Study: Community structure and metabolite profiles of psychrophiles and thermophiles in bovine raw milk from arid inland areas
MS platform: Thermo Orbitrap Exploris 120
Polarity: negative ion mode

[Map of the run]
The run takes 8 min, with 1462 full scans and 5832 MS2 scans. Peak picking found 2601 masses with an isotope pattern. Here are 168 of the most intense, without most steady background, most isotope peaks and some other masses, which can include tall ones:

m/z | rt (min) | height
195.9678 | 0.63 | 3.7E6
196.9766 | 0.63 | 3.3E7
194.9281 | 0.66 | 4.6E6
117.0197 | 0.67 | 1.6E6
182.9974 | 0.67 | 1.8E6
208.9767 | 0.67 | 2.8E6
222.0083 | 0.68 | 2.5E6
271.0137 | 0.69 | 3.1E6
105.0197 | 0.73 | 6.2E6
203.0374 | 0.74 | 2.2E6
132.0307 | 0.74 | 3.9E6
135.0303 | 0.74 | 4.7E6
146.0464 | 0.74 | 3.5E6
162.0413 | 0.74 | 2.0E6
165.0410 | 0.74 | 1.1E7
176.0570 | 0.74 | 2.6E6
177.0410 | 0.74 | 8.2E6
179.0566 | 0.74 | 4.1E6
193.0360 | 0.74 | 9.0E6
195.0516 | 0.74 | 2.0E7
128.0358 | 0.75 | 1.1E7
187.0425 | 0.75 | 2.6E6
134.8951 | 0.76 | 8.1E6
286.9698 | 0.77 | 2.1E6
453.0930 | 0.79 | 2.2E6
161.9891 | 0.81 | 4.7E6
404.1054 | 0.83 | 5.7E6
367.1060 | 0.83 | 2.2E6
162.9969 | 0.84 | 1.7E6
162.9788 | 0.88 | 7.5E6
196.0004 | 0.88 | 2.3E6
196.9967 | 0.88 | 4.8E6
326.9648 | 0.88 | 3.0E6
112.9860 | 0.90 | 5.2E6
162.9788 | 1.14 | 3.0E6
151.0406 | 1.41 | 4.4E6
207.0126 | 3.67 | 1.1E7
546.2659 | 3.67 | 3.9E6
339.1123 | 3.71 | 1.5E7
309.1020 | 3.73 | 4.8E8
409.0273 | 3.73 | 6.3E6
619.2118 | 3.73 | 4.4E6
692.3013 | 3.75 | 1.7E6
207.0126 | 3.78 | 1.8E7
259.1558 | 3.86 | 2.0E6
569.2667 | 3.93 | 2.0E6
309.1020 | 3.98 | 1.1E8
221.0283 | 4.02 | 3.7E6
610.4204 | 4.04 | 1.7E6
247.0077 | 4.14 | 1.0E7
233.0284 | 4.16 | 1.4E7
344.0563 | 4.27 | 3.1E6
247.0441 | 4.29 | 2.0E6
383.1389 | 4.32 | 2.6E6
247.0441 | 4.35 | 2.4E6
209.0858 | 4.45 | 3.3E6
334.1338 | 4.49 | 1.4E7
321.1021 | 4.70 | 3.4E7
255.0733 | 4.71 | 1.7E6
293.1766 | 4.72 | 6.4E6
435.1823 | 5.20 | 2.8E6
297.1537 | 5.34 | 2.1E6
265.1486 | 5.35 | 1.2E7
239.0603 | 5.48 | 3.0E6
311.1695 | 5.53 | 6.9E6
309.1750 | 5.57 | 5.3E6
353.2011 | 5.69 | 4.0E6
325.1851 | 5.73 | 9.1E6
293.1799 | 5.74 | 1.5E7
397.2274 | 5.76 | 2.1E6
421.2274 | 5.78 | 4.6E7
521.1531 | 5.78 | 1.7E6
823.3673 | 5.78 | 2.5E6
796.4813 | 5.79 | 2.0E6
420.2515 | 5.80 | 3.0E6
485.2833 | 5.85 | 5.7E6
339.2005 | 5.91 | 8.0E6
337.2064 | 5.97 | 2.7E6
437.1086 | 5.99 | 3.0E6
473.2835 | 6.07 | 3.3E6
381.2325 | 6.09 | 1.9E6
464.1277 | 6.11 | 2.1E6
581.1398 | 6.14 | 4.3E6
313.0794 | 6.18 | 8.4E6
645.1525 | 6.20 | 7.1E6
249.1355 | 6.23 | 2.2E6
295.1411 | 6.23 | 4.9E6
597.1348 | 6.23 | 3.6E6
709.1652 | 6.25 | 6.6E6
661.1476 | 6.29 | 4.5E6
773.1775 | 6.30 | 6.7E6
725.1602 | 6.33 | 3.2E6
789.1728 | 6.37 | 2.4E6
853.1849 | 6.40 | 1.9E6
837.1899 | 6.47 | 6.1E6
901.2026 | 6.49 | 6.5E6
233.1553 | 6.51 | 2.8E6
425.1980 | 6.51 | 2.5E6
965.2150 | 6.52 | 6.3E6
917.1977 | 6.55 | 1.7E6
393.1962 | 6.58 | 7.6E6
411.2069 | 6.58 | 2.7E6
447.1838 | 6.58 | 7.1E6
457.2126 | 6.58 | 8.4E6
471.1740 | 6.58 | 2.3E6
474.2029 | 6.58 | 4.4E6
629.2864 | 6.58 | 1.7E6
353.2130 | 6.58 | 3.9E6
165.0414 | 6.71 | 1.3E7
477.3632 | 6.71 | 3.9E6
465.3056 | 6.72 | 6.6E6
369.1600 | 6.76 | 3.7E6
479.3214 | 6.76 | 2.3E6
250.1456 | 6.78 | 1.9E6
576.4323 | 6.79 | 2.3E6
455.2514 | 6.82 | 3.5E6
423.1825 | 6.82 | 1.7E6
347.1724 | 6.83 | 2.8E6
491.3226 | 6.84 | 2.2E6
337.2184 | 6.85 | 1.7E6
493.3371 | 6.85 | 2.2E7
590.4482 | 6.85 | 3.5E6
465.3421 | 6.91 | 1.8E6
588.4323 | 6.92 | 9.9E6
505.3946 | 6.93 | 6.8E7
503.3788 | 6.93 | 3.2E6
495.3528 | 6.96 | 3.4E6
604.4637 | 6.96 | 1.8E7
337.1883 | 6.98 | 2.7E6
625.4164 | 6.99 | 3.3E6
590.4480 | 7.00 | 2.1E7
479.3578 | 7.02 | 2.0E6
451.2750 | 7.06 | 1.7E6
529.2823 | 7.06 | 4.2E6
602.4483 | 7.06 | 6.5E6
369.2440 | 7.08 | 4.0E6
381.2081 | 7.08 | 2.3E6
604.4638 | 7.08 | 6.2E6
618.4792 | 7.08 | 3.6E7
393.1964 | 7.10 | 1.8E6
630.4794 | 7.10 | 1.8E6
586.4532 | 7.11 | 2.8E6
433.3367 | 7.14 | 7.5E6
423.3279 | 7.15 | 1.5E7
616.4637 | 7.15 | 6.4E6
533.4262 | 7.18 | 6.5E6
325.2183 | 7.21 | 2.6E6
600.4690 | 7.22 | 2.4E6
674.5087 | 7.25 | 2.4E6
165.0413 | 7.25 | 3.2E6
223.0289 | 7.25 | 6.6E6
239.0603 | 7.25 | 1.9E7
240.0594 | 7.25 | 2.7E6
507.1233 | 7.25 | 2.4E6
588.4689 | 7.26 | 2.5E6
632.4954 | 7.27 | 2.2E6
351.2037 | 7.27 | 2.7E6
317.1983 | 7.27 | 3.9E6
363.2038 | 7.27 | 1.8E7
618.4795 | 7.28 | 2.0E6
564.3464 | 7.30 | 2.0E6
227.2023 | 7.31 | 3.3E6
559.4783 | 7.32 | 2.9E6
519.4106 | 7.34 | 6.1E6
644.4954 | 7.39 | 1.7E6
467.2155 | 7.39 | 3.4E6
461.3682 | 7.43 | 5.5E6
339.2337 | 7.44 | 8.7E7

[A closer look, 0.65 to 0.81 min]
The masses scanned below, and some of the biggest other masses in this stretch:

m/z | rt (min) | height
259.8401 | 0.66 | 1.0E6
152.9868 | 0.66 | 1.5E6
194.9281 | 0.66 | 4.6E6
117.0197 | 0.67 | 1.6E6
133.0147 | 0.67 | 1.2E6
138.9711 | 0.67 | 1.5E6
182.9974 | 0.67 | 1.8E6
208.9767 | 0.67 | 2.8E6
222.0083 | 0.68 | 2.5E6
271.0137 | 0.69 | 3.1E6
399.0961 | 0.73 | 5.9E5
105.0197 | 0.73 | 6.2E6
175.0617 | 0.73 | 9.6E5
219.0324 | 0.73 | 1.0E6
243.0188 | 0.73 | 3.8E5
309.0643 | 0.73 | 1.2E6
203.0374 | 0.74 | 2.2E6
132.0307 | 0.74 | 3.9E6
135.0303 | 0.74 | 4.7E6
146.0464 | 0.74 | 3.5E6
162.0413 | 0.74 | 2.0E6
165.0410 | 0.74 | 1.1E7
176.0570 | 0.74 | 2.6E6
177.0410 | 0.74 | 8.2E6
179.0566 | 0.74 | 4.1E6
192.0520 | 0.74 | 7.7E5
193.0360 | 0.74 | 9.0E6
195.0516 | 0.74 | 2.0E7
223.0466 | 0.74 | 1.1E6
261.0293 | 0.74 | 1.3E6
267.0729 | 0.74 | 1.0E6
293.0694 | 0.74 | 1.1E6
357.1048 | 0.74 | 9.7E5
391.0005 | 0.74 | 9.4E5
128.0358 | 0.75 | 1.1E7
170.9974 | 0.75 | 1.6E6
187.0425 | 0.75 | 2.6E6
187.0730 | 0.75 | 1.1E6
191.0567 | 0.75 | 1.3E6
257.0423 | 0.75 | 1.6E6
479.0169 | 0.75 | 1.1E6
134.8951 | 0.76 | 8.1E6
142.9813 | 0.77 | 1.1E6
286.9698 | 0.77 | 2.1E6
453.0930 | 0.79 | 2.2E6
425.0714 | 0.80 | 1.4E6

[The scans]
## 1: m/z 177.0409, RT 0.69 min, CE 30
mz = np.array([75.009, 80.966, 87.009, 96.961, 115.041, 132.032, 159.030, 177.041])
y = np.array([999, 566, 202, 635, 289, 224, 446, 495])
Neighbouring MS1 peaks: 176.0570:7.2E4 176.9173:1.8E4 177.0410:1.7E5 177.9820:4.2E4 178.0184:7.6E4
Composition C6H9O6-; not identified further.
Fragment ions: 75.009 = C2H3O3- (loss of C4H6O3); 87.009 = C3H3O3- (loss of C3H6O3); 115.041 = C5H7O3- (loss of CH2O3); 159.030 = C6H7O5- (loss of H2O); 177.041 = precursor

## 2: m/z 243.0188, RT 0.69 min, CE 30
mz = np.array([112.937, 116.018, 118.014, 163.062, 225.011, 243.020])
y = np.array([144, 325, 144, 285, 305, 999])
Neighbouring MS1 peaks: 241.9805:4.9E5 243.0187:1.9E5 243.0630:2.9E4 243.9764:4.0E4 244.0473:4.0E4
Ion formula probably C6H11O8S-. This ion alone may not settle the call.

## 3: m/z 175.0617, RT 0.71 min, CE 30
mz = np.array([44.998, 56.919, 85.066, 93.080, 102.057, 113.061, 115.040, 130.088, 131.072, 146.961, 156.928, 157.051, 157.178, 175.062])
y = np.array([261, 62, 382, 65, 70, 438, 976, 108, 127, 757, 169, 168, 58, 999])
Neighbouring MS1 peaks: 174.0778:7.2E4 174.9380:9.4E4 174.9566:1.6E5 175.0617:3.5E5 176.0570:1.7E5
Composition C7H11O5-; not identified further.
Fragment ions: 44.998 = CHO2- (loss of C6H10O3); 85.066 = C5H9O- (loss of C2H2O4); 113.061 = C6H9O2- (loss of CH2O3); 115.040 = C5H7O3- (loss of C2H4O2); 131.072 = C6H11O3- (loss of CO2); 157.051 = C7H9O4- (loss of H2O); 175.062 = precursor

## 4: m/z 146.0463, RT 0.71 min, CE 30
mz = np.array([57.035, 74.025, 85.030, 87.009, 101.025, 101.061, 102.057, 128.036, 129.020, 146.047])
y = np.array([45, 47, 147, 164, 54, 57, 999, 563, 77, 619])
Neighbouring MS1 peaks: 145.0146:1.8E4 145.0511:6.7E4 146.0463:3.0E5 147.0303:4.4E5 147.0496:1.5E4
Composition C5H8NO4-; not identified further.
Fragment ions: 57.035 = C3H5O- (loss of C2H3NO3); 74.025 = C2H4NO2- (loss of C3H4O2); 85.030 = C4H5O2- (loss of CH3NO2); 87.009 = C3H3O3- (loss of C2H5NO); 101.025 = C4H5O3- (loss of CH3NO); 102.057 = C4H8NO2- (loss of CO2); 128.036 = C5H6NO3- (loss of H2O); 129.020 = C5H5O4- (loss of NH3); 146.047 = precursor

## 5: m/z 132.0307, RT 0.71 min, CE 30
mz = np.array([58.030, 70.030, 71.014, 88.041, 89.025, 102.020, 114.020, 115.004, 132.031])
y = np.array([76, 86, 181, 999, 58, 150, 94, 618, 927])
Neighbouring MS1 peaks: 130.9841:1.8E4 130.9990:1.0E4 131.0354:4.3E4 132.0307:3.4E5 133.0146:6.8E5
Composition C4H6NO4-; not identified further.
Fragment ions: 58.030 = C2H4NO- (loss of C2H2O3); 70.030 = C3H4NO- (loss of CH2O3); 71.014 = C3H3O2- (loss of CH3NO2); 88.041 = C3H6NO2- (loss of CO2); 89.025 = C3H5O3- (loss of HNCO); 102.020 = C3H4NO3- (loss of CH2O); 114.020 = C4H4NO3- (loss of H2O); 115.004 = C4H3O4- (loss of NH3); 132.031 = precursor

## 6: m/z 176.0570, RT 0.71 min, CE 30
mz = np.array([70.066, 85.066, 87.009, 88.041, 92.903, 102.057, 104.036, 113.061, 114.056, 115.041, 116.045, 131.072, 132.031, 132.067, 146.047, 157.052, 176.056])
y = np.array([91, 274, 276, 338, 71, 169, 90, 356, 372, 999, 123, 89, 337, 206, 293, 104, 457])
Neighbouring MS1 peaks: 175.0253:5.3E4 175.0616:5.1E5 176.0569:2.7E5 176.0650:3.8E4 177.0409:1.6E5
C6H10NO5-; most likely C6H11NO5 as [M-H]-. No structure assigned.
Possible structures for C6H11NO5 [M-H]- (probability): 2-(carboxymethylamino)-3-hydroxybutanoic acid, CC(O)C(NCC(=O)O)C(=O)O: 0.31; N-(2-hydroxyethyl)iminodiacetic acid, O=C(O)CN(CCO)CC(=O)O: 0.10; CC(NC(CO)C(=O)O)C(=O)O (in silico): 0.05; 2-(1-hydroxyethylamino)butanedioic acid, CC(O)NC(CC(=O)O)C(=O)O: 0.03; something else: 0.51
Fragment ions: 70.066 = C4H8N- (loss of C2H2O5); 85.066 = C5H9O- (loss of CHNO4); 87.009 = C3H3O3- (loss of C3H7NO2); 88.041 = C3H6NO2- (loss of C3H4O3); 102.057 = C4H8NO2- (loss of C2H2O3); 104.036 = C3H6NO3- (loss of C3H4O2); 114.056 = C5H8NO2- (loss of CH2O3); 115.041 = C5H7O3- (loss of CH3NO2); 132.031 = C4H6NO4- (loss of C2H4O); 132.067 = C5H10NO3- (loss of CO2); 146.047 = C5H8NO4- (loss of CH2O); 176.056 = precursor

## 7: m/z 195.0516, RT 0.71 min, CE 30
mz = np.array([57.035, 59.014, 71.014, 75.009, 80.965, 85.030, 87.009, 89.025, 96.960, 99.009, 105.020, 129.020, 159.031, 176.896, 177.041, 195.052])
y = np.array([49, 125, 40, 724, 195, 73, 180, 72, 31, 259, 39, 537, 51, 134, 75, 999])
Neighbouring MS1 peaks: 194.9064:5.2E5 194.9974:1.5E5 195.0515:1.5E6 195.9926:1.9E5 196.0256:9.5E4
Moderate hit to Gluconic acid, O=C(O)C(O)C(O)C(O)C(O)CO; C6H12O7 as [M-H]-. The formula is firmer than the structure.
Fragment ions: 57.035 = C3H5O- (loss of C3H6O6); 59.014 = C2H3O2- (loss of C4H8O5); 71.014 = C3H3O2- (loss of C3H8O5); 75.009 = C2H3O3- (loss of C4H8O4); 85.030 = C4H5O2- (loss of C2H6O5); 87.009 = C3H3O3- (loss of C3H8O4); 89.025 = C3H5O3- (loss of C3H6O4); 99.009 = C4H3O3-; 129.020 = C5H5O4-; 159.031 = C6H7O5- (loss of 2 H2O); 177.041 = C6H9O6- (loss of H2O); 195.052 = precursor

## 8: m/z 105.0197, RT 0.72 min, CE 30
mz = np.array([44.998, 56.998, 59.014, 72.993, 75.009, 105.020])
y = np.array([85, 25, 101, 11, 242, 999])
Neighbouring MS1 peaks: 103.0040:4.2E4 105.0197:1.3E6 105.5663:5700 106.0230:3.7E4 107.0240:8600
Composition C3H5O4-; not identified further. Class: Organooxygen compounds.
Fragment ions: 44.998 = CHO2- (loss of C2H4O2); 56.998 = C2HO2- (loss of CH4O2); 59.014 = C2H3O2- (loss of CH2O2); 72.993 = C2HO3- (loss of CH4O); 75.009 = C2H3O3- (loss of CH2O); 105.020 = precursor

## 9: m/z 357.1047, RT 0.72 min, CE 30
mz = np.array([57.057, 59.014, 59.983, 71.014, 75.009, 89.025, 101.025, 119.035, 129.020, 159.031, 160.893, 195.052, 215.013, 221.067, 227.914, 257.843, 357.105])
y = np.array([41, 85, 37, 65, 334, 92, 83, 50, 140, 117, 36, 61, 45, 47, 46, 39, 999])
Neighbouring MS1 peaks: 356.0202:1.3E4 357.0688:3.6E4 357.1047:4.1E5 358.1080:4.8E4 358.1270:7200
Tentatively Lactobionic acid, O=C(O)C(O)C(O)C(OC1OC(CO)C(O)C(O)C1O)C(O)CO or a related isomer (C12H22O12, [M-H]-).
Fragment ions: 59.014 = C2H3O2-; 71.014 = C3H3O2-; 75.009 = C2H3O3-; 89.025 = C3H5O3-; 101.025 = C4H5O3-; 119.035 = C4H7O4-; 129.020 = C5H5O4-; 159.031 = C6H7O5- (loss of C6H14O7); 195.052 = C6H11O7- (loss of C6H10O5); 221.067 = C8H13O7- (loss of C4H8O5); 357.105 = precursor

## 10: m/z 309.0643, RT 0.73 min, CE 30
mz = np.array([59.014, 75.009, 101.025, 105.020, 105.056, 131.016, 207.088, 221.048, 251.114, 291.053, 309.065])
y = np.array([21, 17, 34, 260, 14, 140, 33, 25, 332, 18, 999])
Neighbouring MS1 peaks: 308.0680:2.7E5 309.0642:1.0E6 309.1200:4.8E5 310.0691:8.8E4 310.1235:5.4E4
No annotation.

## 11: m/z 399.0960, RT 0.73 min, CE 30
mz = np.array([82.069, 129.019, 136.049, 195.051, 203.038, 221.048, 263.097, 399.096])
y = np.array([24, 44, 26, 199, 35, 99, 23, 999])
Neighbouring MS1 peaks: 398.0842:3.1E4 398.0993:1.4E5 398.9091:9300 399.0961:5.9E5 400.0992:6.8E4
Tentative formulas, best first: C18H15N4O7- 0.53.

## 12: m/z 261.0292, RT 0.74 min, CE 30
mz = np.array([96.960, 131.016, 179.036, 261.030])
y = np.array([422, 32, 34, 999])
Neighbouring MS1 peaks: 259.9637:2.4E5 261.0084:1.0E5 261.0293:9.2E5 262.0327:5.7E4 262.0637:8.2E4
Ion formula probably C6H13O9S-.
Fragment ions: 96.960 = HO4S- (loss of C6H12O5); 261.030 = precursor

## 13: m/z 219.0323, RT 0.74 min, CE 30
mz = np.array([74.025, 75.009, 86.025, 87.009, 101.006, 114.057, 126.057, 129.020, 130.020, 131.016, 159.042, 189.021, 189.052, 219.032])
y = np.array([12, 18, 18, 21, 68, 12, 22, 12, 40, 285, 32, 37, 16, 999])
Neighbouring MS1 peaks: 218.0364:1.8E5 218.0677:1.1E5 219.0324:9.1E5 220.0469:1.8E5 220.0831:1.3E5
Mass differences fit CH2O to 189.021.

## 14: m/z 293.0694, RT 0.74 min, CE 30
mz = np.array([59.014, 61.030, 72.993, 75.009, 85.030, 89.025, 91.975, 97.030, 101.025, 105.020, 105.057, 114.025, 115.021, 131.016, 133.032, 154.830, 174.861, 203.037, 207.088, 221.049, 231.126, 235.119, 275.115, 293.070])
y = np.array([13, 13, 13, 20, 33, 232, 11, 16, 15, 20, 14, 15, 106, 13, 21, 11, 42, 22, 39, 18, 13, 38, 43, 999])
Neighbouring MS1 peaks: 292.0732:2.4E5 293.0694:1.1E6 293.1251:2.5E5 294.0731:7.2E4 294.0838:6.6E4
No confident match or formula.

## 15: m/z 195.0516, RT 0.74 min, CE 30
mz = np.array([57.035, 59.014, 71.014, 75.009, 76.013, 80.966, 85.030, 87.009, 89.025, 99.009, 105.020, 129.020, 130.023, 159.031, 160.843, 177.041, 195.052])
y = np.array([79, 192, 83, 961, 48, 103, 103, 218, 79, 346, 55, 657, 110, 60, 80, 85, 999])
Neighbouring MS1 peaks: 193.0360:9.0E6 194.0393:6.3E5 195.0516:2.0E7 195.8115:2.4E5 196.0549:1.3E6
[M-H]- of C6H12O7. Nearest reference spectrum Gluconic acid, O=C(O)C(O)C(O)C(O)C(O)CO; the fit is partial, so an isomer is as likely.
Fragment ions: 57.035 = C3H5O- (loss of C3H6O6); 59.014 = C2H3O2- (loss of C4H8O5); 71.014 = C3H3O2- (loss of C3H8O5); 75.009 = C2H3O3- (loss of C4H8O4); 85.030 = C4H5O2- (loss of C2H6O5); 87.009 = C3H3O3- (loss of C3H8O4); 89.025 = C3H5O3- (loss of C3H6O4); 99.009 = C4H3O3-; 129.020 = C5H5O4-; 159.031 = C6H7O5- (loss of 2 H2O); 177.041 = C6H9O6- (loss of H2O); 195.052 = precursor

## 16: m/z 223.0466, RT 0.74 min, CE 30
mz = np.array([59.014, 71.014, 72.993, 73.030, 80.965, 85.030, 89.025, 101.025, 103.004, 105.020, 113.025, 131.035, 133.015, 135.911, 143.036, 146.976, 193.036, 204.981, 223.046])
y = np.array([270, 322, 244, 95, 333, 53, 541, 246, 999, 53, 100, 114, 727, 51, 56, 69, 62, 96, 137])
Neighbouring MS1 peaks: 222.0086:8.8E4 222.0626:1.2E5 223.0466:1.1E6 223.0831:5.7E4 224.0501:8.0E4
Composition C7H11O8-; not identified further.
Fragment ions: 59.014 = C2H3O2- (loss of C5H8O6); 71.014 = C3H3O2- (loss of C4H8O6); 72.993 = C2HO3- (loss of C5H10O5); 73.030 = C3H5O2- (loss of C4H6O6); 85.030 = C4H5O2- (loss of C3H6O6); 89.025 = C3H5O3- (loss of C4H6O5); 101.025 = C4H5O3- (loss of C3H6O5); 103.004 = C3H3O4- (loss of C4H8O4); 105.020 = C3H5O4- (loss of C4H6O4); 113.025 = C5H5O3- (loss of C2H6O5); 131.035 = C5H7O4- (loss of C2H4O4); 133.015 = C4H5O5- (loss of C3H6O3); 143.036 = C6H7O4- (loss of CH4O4); 193.036 = C6H9O7- (loss of CH2O); 223.046 = precursor

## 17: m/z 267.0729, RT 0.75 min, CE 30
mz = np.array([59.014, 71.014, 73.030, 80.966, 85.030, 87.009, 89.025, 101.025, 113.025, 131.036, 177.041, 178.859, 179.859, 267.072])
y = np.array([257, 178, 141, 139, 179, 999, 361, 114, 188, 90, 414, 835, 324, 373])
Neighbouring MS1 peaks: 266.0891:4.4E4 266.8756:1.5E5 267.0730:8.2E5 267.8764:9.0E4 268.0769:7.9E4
Composition C9H15O9-; not identified further.
Fragment ions: 59.014 = C2H3O2-; 71.014 = C3H3O2- (loss of C6H12O7); 73.030 = C3H5O2- (loss of C6H10O7); 85.030 = C4H5O2- (loss of C5H10O7); 87.009 = C3H3O3- (loss of C6H12O6); 89.025 = C3H5O3- (loss of C6H10O6); 101.025 = C4H5O3- (loss of C5H10O6); 113.025 = C5H5O3- (loss of C4H10O6); 131.036 = C5H7O4- (loss of C4H8O5); 177.041 = C6H9O6- (loss of C3H6O3); 267.072 = precursor

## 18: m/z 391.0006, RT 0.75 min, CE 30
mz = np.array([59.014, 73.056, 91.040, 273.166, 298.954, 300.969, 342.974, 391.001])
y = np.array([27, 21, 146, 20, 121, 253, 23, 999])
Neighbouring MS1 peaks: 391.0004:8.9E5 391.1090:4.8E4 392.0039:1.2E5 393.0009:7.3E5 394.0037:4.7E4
Tentative formulas, best first: C15H13Cl2O8- 0.27; C13H13O10P2- 0.23.

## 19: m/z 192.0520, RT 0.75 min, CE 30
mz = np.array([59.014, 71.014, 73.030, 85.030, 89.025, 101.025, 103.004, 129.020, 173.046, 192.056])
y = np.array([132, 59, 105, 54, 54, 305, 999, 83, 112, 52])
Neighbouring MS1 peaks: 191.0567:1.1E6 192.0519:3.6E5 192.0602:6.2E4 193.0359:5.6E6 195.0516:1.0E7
Elutes with scan 4, and the two masses fit one molecule, C5H9NO4, as [M-H]- there and [M+HCOO]- here. The ion is then C6H10NO6-.
Fragment ions: 59.014 = C2H3O2- (loss of C4H7NO4); 71.014 = C3H3O2- (loss of C3H7NO4); 73.030 = C3H5O2- (loss of C3H5NO4); 85.030 = C4H5O2- (loss of C2H5NO4); 89.025 = C3H5O3- (loss of C3H5NO3); 101.025 = C4H5O3- (loss of C2H5NO3); 103.004 = C3H3O4- (loss of C3H7NO2); 129.020 = C5H5O4- (loss of CH5NO2)

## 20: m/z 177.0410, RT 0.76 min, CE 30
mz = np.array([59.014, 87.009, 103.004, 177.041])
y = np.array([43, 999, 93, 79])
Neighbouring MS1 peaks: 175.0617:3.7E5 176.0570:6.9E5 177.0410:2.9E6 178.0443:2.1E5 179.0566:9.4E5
Elutes with scan 7, and together they fit one molecule, C6H12O7, as [M-H]- there and [M-H-H2O]- here. Without that clue: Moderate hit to 2-keto-3-deoxy-d-gluconic acid, O=C(O)C(=O)CC(O)C(O)CO; C6H10O6 as [M-H]-. The formula is firmer than the structure.
Fragment ions: 59.014 = C2H3O2- (loss of C4H6O4); 87.009 = C3H3O3- (loss of C3H6O3); 177.041 = precursor

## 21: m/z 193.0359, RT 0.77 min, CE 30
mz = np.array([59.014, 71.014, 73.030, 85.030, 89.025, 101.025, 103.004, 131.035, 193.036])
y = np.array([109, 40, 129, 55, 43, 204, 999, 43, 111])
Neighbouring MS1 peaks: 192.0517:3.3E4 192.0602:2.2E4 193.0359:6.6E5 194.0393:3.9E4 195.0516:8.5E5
Tentative: sorbosonic acid (C6H10O7, [M-H]-), O=C(O)C(=O)C(O)C(O)C(O)CO, or a close isomer.
Fragment ions: 59.014 = C2H3O2- (loss of C4H6O5); 71.014 = C3H3O2- (loss of C3H6O5); 85.030 = C4H5O2- (loss of C2H4O5); 89.025 = C3H5O3- (loss of C3H4O4); 103.004 = C3H3O4- (loss of C3H6O3); 193.036 = precursor

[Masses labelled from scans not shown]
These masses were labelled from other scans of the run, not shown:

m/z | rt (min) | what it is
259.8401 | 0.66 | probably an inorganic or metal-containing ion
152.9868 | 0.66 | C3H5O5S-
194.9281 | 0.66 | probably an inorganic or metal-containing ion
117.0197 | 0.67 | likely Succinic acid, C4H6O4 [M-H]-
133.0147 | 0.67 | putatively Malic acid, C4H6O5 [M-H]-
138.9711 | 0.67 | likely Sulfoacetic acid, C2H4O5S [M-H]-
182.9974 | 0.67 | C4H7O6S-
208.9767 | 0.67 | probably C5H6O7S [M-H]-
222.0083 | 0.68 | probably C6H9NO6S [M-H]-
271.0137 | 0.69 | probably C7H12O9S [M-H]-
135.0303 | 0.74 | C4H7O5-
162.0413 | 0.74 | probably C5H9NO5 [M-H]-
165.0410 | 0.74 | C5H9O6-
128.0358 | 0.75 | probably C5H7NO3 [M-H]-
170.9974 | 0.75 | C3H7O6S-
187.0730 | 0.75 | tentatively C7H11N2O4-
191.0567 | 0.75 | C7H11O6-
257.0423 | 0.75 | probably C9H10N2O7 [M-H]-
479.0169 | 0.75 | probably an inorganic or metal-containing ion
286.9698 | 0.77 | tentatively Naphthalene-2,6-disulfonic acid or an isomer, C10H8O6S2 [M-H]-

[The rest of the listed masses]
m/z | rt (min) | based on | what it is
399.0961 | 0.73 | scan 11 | unknown
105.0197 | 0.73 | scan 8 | C3H5O4-
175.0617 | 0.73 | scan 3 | C7H11O5-
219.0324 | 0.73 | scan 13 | unknown
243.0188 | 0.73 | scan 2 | tentatively C6H11O8S-
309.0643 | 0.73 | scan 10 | unknown
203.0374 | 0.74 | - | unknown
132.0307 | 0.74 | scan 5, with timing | C4H6NO4-, probably an in-source fragment of the molecule that gives 176.0570 (C6H11NO5)
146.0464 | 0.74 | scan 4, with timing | C5H8NO4-, probably an in-source fragment of the molecule that gives 176.0570 (C6H11NO5)
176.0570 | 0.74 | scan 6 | probably C6H11NO5 [M-H]-
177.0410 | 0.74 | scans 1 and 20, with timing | tentatively 2-keto-3-deoxy-d-gluconic acid or an isomer, C6H10O6 [M-H]-, though it may just be [M-H-H2O]- of the molecule that gives 195.0516 (tentatively Gluconic acid or an isomer)
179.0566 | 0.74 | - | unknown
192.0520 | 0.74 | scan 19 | C6H10NO6-
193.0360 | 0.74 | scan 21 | tentatively sorbosonic acid or an isomer, C6H10O7 [M-H]-
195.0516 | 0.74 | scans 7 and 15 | tentatively Gluconic acid or an isomer, C6H12O7 [M-H]-
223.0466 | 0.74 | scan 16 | C7H11O8-
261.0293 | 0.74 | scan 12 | tentatively C6H13O9S-
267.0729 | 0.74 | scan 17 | C9H15O9-
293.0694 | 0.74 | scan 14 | unknown
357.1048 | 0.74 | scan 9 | tentatively Lactobionic acid or an isomer, C12H22O12 [M-H]-
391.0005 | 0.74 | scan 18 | unknown
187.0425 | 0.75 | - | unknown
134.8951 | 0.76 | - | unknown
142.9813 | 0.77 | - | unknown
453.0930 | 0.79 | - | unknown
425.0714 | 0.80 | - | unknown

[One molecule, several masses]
- At 0.74 min, 3 masses probably come from one molecule, C6H11NO5: 176.0570 [M-H]-, 132.0307 fragment and 146.0464 fragment.